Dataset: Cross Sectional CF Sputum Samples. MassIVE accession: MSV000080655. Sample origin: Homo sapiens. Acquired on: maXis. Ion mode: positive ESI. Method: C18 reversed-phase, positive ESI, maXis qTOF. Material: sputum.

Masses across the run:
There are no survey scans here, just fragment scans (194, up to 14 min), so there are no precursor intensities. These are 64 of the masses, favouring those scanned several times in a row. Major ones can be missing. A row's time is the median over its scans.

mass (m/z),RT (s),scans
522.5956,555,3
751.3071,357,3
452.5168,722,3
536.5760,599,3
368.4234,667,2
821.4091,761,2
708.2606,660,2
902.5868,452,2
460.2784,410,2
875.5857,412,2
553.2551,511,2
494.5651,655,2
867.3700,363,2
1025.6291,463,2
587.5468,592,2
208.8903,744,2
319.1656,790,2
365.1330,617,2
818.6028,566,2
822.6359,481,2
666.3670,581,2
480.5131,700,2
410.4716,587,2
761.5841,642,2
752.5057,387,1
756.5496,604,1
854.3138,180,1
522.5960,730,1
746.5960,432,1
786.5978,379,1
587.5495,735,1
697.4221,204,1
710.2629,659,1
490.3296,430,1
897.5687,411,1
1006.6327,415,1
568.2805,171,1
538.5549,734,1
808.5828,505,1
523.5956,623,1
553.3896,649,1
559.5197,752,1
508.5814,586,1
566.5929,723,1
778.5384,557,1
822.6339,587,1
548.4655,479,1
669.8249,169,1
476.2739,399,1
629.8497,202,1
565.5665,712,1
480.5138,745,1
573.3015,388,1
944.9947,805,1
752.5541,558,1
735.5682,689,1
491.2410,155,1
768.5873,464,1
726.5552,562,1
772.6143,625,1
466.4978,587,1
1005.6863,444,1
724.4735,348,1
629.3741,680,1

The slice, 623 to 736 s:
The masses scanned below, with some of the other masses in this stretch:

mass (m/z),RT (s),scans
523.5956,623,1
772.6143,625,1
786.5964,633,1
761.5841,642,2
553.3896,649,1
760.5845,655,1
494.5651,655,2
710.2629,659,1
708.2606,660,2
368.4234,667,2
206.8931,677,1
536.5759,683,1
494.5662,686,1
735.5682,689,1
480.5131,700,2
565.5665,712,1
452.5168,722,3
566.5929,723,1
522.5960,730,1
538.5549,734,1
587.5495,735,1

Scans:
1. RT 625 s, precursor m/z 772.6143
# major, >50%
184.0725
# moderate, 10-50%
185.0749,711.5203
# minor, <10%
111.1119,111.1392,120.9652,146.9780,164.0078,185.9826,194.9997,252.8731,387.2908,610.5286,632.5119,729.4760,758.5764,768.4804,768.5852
Likely formula C44H86NO7P ([M+H]+, ion C44H87NO7P+). (p = 0.82). Likely class: Glycerophospholipids. This scan alone may not settle the call.
Assigned peaks: 184.0725 C5H15NO4P+; 387.2908 C25H39O3+; 610.5286 C37H73NO3P+

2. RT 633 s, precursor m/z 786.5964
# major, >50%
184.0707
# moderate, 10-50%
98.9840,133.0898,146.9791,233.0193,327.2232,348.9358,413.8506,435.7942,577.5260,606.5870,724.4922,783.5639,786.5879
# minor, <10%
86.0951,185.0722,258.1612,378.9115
Best ion formula, uncertain: C44H85NO8P+.

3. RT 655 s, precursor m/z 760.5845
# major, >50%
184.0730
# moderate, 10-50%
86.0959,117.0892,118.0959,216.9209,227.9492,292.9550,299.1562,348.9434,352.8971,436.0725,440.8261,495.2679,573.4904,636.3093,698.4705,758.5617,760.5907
Probably PC 34:1, C42H82NO8P, as [M+H]+.

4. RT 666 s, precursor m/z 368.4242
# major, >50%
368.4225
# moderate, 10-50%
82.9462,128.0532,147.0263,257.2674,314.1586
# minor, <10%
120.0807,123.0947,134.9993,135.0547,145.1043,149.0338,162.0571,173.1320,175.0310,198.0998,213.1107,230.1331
Best ion formula, uncertain: C25H54N+. This scan alone may not settle the call.

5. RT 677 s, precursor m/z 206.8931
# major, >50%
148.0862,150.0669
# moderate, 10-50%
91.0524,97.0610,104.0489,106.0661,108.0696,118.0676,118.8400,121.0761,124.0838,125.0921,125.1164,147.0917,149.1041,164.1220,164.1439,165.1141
Not annotated.

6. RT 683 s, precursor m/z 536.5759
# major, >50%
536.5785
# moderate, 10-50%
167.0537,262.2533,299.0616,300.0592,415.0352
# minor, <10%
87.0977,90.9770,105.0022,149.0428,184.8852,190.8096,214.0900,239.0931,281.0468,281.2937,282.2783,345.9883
Best ion formula, uncertain: C36H74NO+.

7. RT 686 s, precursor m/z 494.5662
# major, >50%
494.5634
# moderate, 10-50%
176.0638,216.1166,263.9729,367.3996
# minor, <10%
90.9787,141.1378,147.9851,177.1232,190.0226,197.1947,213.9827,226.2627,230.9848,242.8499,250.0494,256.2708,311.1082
Best ion formula, uncertain: C34H72N+.

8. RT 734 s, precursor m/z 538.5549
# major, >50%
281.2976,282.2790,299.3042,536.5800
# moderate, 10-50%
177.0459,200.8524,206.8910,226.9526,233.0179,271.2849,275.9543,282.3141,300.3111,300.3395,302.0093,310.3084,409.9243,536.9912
Best ion formula, uncertain: C35H72NO2+. Some main peaks are unassigned, so the spectrum may be mixed.

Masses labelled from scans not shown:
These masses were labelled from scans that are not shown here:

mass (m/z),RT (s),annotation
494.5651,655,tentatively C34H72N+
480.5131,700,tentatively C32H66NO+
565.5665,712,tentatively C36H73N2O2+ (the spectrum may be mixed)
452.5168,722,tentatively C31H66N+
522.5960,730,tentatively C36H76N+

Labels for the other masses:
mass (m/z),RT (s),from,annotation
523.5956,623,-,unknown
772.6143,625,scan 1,probably C44H86NO7P [M+H]+
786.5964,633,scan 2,tentatively C44H85NO8P+
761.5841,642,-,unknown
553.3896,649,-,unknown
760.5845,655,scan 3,"likely PC 34:1, C42H82NO8P [M+H]+"
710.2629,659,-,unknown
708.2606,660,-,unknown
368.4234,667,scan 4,tentatively C25H54N+
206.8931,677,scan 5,unknown
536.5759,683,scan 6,tentatively C36H74NO+
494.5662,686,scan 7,tentatively C34H72N+
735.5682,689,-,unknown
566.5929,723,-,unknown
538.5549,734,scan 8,tentatively C35H72NO2+ (the spectrum may be mixed)
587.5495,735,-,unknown